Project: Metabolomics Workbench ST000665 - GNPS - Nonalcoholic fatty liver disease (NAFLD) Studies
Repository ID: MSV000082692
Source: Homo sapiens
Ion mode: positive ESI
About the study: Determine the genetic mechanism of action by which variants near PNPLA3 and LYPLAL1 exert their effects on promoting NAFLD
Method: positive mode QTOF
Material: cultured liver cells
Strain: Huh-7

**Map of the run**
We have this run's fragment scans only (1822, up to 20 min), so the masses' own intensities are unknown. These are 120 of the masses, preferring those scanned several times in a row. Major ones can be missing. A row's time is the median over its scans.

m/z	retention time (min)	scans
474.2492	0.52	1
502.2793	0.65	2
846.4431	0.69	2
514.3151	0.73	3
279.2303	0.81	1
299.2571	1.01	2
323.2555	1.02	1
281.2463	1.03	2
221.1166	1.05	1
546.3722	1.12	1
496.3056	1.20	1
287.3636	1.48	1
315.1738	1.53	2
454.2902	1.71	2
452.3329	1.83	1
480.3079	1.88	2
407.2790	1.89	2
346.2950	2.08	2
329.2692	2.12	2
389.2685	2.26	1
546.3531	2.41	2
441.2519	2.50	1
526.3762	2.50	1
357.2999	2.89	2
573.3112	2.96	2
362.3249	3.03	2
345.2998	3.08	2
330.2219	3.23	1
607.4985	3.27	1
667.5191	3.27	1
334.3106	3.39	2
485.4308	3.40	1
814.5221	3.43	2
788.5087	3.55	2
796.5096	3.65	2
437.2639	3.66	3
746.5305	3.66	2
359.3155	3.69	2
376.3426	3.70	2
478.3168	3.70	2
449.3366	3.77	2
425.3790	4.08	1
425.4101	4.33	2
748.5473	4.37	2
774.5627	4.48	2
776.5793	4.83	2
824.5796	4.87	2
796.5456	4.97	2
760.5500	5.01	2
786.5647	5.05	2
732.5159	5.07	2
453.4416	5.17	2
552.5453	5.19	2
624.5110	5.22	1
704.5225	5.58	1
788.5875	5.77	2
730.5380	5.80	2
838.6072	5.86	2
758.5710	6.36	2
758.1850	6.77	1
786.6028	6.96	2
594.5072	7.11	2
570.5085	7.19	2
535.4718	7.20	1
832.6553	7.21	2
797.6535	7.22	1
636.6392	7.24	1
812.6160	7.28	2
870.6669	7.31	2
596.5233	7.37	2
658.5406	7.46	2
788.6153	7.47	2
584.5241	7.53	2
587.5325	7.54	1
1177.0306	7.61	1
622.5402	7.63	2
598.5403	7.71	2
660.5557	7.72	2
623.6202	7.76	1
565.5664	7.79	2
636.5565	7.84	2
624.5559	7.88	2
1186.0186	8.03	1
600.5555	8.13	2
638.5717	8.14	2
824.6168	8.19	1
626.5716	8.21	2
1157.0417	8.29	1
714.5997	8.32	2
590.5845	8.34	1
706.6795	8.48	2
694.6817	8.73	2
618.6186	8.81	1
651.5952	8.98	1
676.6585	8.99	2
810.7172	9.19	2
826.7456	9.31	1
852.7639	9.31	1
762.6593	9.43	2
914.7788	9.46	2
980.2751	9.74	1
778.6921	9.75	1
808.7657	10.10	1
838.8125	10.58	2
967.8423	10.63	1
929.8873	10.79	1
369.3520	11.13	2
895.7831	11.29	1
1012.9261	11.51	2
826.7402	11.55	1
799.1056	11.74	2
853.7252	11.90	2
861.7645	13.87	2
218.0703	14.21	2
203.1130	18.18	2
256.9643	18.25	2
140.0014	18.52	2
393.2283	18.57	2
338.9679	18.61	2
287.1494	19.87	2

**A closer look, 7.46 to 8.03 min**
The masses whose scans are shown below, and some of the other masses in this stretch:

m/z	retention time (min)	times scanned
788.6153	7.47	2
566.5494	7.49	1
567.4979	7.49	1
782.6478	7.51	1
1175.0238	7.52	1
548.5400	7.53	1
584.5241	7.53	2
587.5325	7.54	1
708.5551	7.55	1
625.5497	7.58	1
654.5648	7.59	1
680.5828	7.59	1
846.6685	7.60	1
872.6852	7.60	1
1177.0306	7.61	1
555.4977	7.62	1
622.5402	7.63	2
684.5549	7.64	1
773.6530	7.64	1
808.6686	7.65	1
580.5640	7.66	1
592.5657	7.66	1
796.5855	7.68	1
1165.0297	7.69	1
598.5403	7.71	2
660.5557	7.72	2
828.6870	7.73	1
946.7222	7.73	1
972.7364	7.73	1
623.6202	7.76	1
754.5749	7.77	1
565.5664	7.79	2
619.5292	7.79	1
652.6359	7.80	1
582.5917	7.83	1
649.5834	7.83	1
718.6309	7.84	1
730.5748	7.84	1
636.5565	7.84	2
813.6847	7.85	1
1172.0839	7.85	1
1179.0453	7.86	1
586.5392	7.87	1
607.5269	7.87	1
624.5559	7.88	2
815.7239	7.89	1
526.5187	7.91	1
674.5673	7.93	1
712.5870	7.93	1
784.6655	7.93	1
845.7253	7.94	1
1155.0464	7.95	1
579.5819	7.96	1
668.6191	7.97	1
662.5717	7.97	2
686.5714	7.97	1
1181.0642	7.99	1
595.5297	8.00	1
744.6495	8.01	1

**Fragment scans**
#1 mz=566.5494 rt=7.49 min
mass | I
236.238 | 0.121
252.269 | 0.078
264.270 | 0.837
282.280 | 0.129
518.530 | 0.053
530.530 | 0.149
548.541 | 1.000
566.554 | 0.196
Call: Lipid: Cer 18:1;O2/18:0 (C36H71NO3, [M+H]+).
Assigned peaks: 236.238 C16H30N+; 252.269 C17H34N+; 264.270 C18H34N+; 282.280 C18H36NO+; 518.530 C35H68NO+ loss of CH4O2; 530.530 C36H68NO+ loss of 2 H2O; 548.541 C36H70NO2+ loss of H2O; 566.554 C36H72NO3+ precursor

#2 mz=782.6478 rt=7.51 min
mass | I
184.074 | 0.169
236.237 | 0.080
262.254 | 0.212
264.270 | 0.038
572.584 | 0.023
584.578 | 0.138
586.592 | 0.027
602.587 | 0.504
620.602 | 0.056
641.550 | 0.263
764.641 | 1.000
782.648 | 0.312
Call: Likely formula C46H87NO8 ([M+H]+, ion C46H88NO8+). Class: Sphingolipids.
Assigned peaks: 236.237 C16H30N+; 262.254 C18H32N+; 584.578 C40H74NO+; 602.587 C40H76NO2+; 620.602 C40H78NO3+; 764.641 C46H86NO7+ loss of H2O; 782.648 C46H88NO8+ precursor

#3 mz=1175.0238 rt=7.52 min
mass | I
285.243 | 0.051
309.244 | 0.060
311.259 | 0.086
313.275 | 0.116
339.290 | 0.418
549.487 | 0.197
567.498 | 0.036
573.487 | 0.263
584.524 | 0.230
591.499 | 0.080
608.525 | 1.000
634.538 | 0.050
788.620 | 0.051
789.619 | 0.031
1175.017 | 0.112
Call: Tentative composition C72H136NO10+. This ion alone may not settle the call. Some main peaks are unassigned, so the spectrum may be mixed.

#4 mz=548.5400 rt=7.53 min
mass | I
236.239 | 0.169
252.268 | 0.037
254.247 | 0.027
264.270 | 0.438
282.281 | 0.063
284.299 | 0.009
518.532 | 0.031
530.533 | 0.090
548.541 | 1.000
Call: Elutes with scan 1, and together they fit one molecule, C36H71NO3, as [M+H]+ there and [M+H-H2O]+ here. So this ion is probably C36H70NO2+.
Assigned peaks: 236.239 C16H30N+; 252.268 C17H34N+; 254.247 C16H32NO+; 264.270 C18H34N+; 282.281 C18H36NO+; 518.532 C35H68NO+ loss of CH2O; 530.533 C36H68NO+ loss of H2O; 548.541 C36H70NO2+ precursor

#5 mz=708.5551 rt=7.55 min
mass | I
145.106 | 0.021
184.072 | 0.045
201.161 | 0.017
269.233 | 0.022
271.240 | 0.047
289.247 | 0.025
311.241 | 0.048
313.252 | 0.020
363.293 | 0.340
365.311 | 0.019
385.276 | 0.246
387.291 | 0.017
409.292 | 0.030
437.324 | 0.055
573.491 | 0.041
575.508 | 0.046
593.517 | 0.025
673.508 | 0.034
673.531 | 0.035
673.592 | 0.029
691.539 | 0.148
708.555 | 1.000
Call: Composition C45H74NO5+; not identified further.
Assigned peaks: 313.252 C22H33O+; 363.293 C26H37N+•; 385.276 C25H37O3+; 387.291 C25H39O3+; 437.324 C26H45O5+; 573.491 C37H65O4+; 593.517 C37H69O5+; 708.555 C45H74NO5+ precursor

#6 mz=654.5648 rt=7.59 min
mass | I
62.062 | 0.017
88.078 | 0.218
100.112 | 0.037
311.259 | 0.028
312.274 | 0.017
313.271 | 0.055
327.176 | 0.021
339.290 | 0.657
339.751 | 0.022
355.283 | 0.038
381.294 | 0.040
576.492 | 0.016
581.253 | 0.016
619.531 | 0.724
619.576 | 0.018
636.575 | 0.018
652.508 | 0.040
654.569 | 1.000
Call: Tentative composition C39H76NO6+.
Assigned peaks: 339.290 C21H39O3+; 355.283 C21H39O4+; 619.531 C39H71O5+ loss of H2O + NH3; 654.569 C39H76NO6+ precursor

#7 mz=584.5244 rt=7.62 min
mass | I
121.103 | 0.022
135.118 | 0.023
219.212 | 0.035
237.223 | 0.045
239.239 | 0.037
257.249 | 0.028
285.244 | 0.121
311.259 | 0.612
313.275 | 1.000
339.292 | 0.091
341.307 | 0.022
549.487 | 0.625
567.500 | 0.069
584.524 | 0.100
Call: DG 16:0_16:1, C35H66O5, [M+NH4]+; diacylglycerol by its class-specific fragments.
Assigned peaks: 237.223 C16H29O+; 285.244 C17H33O3+; 311.259 C19H35O3+; 313.275 C19H37O3+; 339.292 C21H39O3+; 549.487 C35H65O4+ loss of H2O + NH3; 567.500 C35H67O5+ loss of NH3; 584.524 C35H70NO5+ precursor

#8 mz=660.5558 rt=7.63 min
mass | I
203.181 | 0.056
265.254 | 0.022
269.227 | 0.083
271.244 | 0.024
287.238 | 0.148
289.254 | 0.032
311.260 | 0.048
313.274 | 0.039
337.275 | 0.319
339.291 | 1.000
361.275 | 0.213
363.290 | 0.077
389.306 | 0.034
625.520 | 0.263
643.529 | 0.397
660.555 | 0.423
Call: Fragments are those of a diacylglycerol. Mass fits DG 38:5, C41H70O5, as [M+NH4]+.
Assigned peaks: 203.181 C15H23+; 269.227 C20H29+; 287.238 C20H31O+; 311.260 C19H35O3+; 337.275 C21H37O3+; 339.291 C21H39O3+; 361.275 C23H37O3+; 363.290 C23H39O3+; 625.520 C41H69O4+ loss of H2O + NH3; 643.529 C41H71O5+ loss of NH3; 660.555 C41H74NO5+ precursor

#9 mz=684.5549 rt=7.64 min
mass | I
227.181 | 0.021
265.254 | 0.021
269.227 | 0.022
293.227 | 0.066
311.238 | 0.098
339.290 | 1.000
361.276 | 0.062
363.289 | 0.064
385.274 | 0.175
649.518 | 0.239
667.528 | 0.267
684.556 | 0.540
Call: DG 40:7, C43H70O5, [M+NH4]+; diacylglycerol by its class-specific fragments. Sum composition; the individual chains are not resolved.
Assigned peaks: 293.227 C22H29+; 311.238 C22H31O+; 339.290 C21H39O3+; 361.276 C23H37O3+; 363.289 C23H39O3+; 385.274 C25H37O3+; 649.518 C43H69O4+ loss of H2O + NH3; 667.528 C43H71O5+ loss of NH3; 684.556 C43H74NO5+ precursor

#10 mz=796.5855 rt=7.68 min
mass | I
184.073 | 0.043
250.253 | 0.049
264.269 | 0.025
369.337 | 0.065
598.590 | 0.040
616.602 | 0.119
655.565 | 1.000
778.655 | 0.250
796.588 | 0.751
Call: Level 3: PE 40:4 | C45H82NO8P | [M+H]+.
Assigned peaks: 250.253 C17H32N+; 369.337 C23H45O3+; 616.602 C41H78NO2+; 655.565 C43H75O4+; 796.588 C45H83NO8P+ precursor

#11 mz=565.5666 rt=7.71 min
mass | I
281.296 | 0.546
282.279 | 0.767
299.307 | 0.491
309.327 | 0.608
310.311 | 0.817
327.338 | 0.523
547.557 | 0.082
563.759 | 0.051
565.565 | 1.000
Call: Likely N-[2-(hexadecanoylamino)ethyl]octadecanamide, CCCCCCCCCCCCCCCCCC(=O)NCCNC(=O)CCCCCCCCCCCCCCC or a close isomer (C36H72N2O2, [M+H]+). Class: Fatty Acyls.
Assigned peaks: 281.296 C18H37N2+; 282.279 C18H36NO+; 299.307 C18H39N2O+; 309.327 C20H41N2+; 310.311 C20H40NO+; 327.338 C20H43N2O+; 547.557 C36H71N2O+ loss of H2O; 565.565 C36H73N2O2+ precursor

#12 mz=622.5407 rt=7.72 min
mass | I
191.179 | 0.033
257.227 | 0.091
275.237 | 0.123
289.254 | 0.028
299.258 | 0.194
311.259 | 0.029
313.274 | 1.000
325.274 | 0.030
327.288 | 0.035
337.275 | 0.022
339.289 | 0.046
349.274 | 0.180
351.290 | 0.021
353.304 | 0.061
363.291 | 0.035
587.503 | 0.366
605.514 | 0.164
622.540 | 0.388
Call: The fragments point to diacylglycerol: DG 16:0_19:3, C38H68O5, [M+NH4]+.
Assigned peaks: 257.227 C19H29+; 275.237 C19H31O+; 299.258 C18H35O3+; 313.274 C19H37O3+; 339.289 C21H39O3+; 349.274 C22H37O3+; 353.304 C22H41O3+; 587.503 C38H67O4+ loss of H2O + NH3; 605.514 C38H69O5+ loss of NH3; 622.540 C38H72NO5+ precursor

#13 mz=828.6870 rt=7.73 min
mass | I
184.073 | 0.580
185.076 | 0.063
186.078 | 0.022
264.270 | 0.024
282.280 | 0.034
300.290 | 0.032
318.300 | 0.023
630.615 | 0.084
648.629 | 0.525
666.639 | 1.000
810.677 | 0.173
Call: [M+H]+ of PC O-40:2, C48H94NO7P (rule-based lipid annotation).
Assigned peaks: 184.073 C5H15NO4P+; 648.629 C42H82NO3+; 666.639 C42H84NO4+; 810.677 C48H93NO6P+ loss of H2O

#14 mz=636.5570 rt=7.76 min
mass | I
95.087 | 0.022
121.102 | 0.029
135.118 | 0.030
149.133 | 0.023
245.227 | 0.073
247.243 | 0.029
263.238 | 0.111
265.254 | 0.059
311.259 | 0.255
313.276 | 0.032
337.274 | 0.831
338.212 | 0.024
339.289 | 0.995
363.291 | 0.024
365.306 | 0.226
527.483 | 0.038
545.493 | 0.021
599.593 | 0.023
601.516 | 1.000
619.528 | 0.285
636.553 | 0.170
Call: Level 3: DG 18:1_18:2 | C39H70O5 | [M+NH4]+.
Assigned peaks: 245.227 C18H29+; 263.238 C18H31O+; 265.254 C18H33O+; 311.259 C19H35O3+; 337.274 C21H37O3+; 339.289 C21H39O3+; 365.306 C23H41O3+; 601.516 C39H69O4+ loss of H2O + NH3; 619.528 C39H71O5+ loss of NH3; 636.553 C39H74NO5+ precursor

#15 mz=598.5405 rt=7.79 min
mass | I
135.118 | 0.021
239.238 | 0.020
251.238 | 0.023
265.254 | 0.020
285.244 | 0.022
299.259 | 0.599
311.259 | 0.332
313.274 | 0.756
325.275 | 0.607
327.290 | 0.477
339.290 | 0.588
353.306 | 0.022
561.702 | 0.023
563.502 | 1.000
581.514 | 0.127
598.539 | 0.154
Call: Level 3: DG 33:1 | C36H68O5 | [M+NH4]+. Only the total of carbons and double bonds is known.
Assigned peaks: 299.259 C18H35O3+; 311.259 C19H35O3+; 313.274 C19H37O3+; 325.275 C20H37O3+; 327.290 C20H39O3+; 339.290 C21H39O3+; 563.502 C36H67O4+ loss of H2O + NH3; 581.514 C36H69O5+ loss of NH3; 598.539 C36H72NO5+ precursor

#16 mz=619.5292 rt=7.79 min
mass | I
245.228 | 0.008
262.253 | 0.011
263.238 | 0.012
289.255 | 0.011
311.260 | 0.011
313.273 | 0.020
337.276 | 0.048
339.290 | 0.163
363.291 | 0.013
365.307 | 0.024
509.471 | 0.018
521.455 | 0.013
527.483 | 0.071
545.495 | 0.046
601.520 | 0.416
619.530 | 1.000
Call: Comes out with scan 14, and together they fit one molecule, C39H70O5, as [M+NH4]+ there and [M+H]+ here. The ion is then C39H71O5+.
Assigned peaks: 313.273 C19H37O3+; 337.276 C21H37O3+; 339.290 C21H39O3+; 365.307 C23H41O3+; 509.471 C36H61O+; 527.483 C36H63O2+ loss of C3H8O3; 545.495 C36H65O3+ loss of C3H6O2; 601.520 C39H69O4+ loss of H2O; 619.530 C39H71O5+ precursor

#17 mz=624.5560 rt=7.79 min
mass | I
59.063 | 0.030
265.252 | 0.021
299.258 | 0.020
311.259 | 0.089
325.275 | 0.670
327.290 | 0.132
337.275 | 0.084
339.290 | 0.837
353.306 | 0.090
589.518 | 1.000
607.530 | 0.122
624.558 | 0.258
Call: The fragments point to diacylglycerol: DG 17:1_18:1, C38H70O5, [M+NH4]+.
Assigned peaks: 311.259 C19H35O3+; 325.275 C20H37O3+; 327.290 C20H39O3+; 337.275 C21H37O3+; 339.290 C21H39O3+; 353.306 C22H41O3+; 589.518 C38H69O4+ loss of H2O + NH3; 607.530 C38H71O5+ loss of NH3; 624.558 C38H74NO5+ precursor

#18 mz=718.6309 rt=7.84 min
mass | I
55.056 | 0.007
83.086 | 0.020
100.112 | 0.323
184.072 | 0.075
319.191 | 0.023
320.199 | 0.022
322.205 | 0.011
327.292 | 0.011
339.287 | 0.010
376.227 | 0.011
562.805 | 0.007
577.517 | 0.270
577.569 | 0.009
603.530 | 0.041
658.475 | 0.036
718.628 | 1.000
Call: Small ions: 100.112 C6H14N+, 83.086 C6H11+. Formula: undetermined. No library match.

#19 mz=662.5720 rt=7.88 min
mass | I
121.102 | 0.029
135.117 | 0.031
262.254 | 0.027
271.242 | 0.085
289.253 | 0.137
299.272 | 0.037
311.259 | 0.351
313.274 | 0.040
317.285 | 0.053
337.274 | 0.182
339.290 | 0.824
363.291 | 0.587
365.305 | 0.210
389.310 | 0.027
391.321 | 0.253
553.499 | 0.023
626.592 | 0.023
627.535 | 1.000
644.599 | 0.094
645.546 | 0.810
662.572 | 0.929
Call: Level 3: DG 38:4 | C41H72O5 | [M+NH4]+. Sum composition; the individual chains are not resolved.
Assigned peaks: 271.242 C20H31+; 289.253 C20H33O+; 311.259 C19H35O3+; 317.285 C22H37O+; 337.274 C21H37O3+; 339.290 C21H39O3+; 363.291 C23H39O3+; 365.305 C23H41O3+; 391.321 C25H43O3+; 627.535 C41H71O4+ loss of H2O + NH3; 645.546 C41H73O5+ loss of NH3; 662.572 C41H76NO5+ precursor

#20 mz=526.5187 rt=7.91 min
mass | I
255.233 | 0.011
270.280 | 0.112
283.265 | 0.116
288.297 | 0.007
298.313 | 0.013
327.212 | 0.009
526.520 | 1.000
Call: Composition C33H68NO3+; not identified further.
Assigned peaks: 255.233 C16H31O2+; 270.280 C17H36NO+; 283.265 C18H35O2+; 298.313 C19H40NO+; 526.520 C33H68NO3+ precursor

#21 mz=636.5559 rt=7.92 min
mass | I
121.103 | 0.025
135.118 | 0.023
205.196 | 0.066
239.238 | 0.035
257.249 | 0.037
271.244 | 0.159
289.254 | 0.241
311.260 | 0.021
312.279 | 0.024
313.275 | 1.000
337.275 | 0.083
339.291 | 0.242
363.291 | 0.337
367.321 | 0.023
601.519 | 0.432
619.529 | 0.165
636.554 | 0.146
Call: Lipid: DG 16:0_20:3 (C39H70O5, [M+NH4]+). Double-bond positions are not determined.
Assigned peaks: 205.196 C15H25+; 271.244 C20H31+; 289.254 C20H33O+; 313.275 C19H37O3+; 337.275 C21H37O3+; 339.291 C21H39O3+; 363.291 C23H39O3+; 601.519 C39H69O4+ loss of H2O + NH3; 619.529 C39H71O5+ loss of NH3; 636.554 C39H74NO5+ precursor

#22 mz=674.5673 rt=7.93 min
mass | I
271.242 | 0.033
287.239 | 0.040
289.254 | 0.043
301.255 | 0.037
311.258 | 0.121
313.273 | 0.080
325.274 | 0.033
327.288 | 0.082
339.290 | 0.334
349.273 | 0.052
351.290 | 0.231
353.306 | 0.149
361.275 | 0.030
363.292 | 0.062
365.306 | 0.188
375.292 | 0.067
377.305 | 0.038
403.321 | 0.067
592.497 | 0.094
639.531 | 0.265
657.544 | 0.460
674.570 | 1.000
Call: Composition C42H76NO5+; not identified further.
Assigned peaks: 271.242 C20H31+; 287.239 C20H31O+; 289.254 C20H33O+; 311.258 C19H35O3+; 313.273 C19H37O3+; 325.274 C20H37O3+; 327.288 C20H39O3+; 339.290 C21H39O3+; 349.273 C22H37O3+; 351.290 C22H39O3+; 353.306 C22H41O3+; 361.275 C23H37O3+; 363.292 C23H39O3+; 365.306 C23H41O3+; 375.292 C24H39O3+; 377.305 C24H41O3+; 403.321 C26H43O3+; 592.497 C36H66NO5+ loss of C6H10; 657.544 C42H73O5+ loss of NH3; 674.570 C42H76NO5+ precursor

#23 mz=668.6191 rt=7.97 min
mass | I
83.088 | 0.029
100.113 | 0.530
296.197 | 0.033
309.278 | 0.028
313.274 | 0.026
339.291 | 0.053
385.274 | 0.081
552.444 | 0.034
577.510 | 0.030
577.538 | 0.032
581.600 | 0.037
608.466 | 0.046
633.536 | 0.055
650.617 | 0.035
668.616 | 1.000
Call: Tentative composition C41H82NO5+.
Assigned peaks: 100.113 C6H14N+; 309.278 C20H37O2+; 313.274 C19H37O3+; 339.291 C21H39O3+; 668.616 C41H82NO5+ precursor
Structure candidates for C41H81NO5 [M+H]+, most likely first: CCCCCCCCCCCCCCCC(=O)OCC(COCCN(CC)CC)OC(=O)CCCCCCCCCCCCCCC (in silico) (0.14); something else (0.86)

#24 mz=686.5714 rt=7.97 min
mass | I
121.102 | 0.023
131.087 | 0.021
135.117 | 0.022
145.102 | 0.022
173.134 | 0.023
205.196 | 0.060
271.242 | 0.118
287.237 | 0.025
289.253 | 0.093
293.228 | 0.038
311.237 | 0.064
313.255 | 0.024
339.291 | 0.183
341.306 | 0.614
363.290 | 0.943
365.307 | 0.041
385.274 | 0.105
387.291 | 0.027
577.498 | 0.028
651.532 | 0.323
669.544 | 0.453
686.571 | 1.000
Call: Fragments are those of a diacylglycerol. Mass fits DG 40:6, C43H72O5, as [M+NH4]+. Sum composition; the individual chains are not resolved.
Assigned peaks: 205.196 C15H25+; 271.242 C20H31+; 289.253 C20H33O+; 293.228 C22H29+; 311.237 C22H31O+; 339.291 C21H39O3+; 341.306 C21H41O3+; 363.290 C23H39O3+; 365.307 C23H41O3+; 385.274 C25H37O3+; 651.532 C43H71O4+ loss of H2O + NH3; 669.544 C43H73O5+ loss of NH3; 686.571 C43H76NO5+ precursor

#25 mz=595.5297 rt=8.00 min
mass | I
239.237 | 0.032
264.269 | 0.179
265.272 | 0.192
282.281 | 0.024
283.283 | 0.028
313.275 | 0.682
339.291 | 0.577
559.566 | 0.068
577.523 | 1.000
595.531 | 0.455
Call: Tentative composition C37H71O5+.
Assigned peaks: 313.275 C19H37O3+; 339.291 C21H39O3+; 577.523 C37H69O4+ loss of H2O; 595.531 C37H71O5+ precursor

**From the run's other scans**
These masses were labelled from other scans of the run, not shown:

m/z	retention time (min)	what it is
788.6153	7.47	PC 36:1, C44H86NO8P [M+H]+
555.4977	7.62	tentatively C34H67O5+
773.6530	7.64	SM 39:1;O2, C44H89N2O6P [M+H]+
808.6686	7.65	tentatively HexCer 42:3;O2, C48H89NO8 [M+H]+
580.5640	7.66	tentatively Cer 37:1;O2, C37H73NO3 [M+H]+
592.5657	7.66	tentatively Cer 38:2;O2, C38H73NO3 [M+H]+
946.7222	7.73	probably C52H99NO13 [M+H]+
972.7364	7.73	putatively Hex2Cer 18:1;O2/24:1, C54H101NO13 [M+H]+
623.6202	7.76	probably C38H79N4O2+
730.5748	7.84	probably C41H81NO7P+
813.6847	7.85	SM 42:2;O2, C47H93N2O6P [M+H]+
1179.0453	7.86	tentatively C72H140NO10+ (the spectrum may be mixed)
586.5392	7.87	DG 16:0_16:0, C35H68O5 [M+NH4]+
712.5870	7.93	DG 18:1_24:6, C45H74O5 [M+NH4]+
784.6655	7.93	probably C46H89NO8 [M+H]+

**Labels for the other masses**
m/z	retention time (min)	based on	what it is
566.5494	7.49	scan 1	Cer 18:1;O2/18:0, C36H71NO3 [M+H]+
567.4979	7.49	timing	probably [M+H]+ of the molecule that gives 584.5241 (DG 16:0_16:1)
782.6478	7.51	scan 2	probably C46H87NO8 [M+H]+
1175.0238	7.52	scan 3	tentatively C72H136NO10+ (the spectrum may be mixed)
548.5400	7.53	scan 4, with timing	probably [M+H-H2O]+ of the molecule that gives 566.5494 (Cer 18:1;O2/18:0)
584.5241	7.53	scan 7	DG 16:0_16:1, C35H66O5 [M+NH4]+
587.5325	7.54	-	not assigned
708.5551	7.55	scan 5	C45H74NO5+
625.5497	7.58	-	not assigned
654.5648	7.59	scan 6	tentatively C39H76NO6+
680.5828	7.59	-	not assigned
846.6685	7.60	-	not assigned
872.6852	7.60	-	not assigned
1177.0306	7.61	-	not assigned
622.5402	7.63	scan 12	DG 16:0_19:3, C38H68O5 [M+NH4]+
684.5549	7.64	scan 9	DG 40:7, C43H70O5 [M+NH4]+
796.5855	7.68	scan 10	PE 40:4, C45H82NO8P [M+H]+
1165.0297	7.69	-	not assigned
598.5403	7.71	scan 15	DG 33:1, C36H68O5 [M+NH4]+
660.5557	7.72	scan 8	DG 38:5, C41H70O5 [M+NH4]+
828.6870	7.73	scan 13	PC O-40:2, C48H94NO7P [M+H]+
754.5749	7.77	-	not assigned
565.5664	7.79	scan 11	likely N-[2-(hexadecanoylamino)ethyl]octadecanamide or an isomer, C36H72N2O2 [M+H]+, usually a lab contaminant
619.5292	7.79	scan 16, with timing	probably [M+H]+ of the molecule that gives 636.5565 (DG 18:1_18:2)
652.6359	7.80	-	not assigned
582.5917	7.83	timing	probably [M+NH4]+ of the molecule that gives 565.5664 (likely N-[2-(hexadecanoylamino)ethyl]octadecanamide or an isomer), usually a lab contaminant
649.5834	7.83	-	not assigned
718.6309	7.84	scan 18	not assigned
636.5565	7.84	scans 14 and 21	DG 18:1_18:2, C39H70O5 [M+NH4]+
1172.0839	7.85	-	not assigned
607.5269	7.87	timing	probably [M+H]+ of the molecule that gives 624.5559 (DG 17:1_18:1)
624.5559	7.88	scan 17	DG 17:1_18:1, C38H70O5 [M+NH4]+
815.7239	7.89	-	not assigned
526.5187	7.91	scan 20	C33H68NO3+
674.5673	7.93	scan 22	C42H76NO5+
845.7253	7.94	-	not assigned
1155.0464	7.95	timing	probably [2M+NH4]+ of the molecule that gives 586.5392 (DG 16:0_16:0)
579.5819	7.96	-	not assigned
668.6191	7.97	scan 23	tentatively C41H82NO5+
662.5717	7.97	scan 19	DG 38:4, C41H72O5 [M+NH4]+
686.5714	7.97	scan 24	DG 40:6, C43H72O5 [M+NH4]+
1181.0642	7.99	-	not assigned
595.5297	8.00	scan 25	tentatively C37H71O5+
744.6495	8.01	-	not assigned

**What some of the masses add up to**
- At 7.49 min, 2 masses probably come from one molecule, Cer 18:1;O2/18:0 (C36H71NO3): 566.5494 [M+H]+ and 548.5400 [M+H-H2O]+.
- At 7.53 min, 2 masses probably come from one molecule, DG 16:0_16:1 (C35H66O5): 584.5241 [M+NH4]+ and 567.4979 [M+H]+.
- At 7.79 min, 2 masses probably come from one molecule, likely N-[2-(hexadecanoylamino)ethyl]octadecanamide or an isomer (C36H72N2O2), usually a lab contaminant: 565.5664 [M+H]+ and 582.5917 [M+NH4]+.
- At 7.84 min, 2 masses probably come from one molecule, DG 18:1_18:2 (C39H70O5): 636.5565 [M+NH4]+ and 619.5292 [M+H]+.
- At 7.87 min, 2 masses probably come from one molecule, DG 16:0_16:0 (C35H68O5): 586.5392 [M+NH4]+ and 1155.0464 [2M+NH4]+.
- At 7.88 min, 2 masses probably come from one molecule, DG 17:1_18:1 (C38H70O5): 624.5559 [M+NH4]+ and 607.5269 [M+H]+.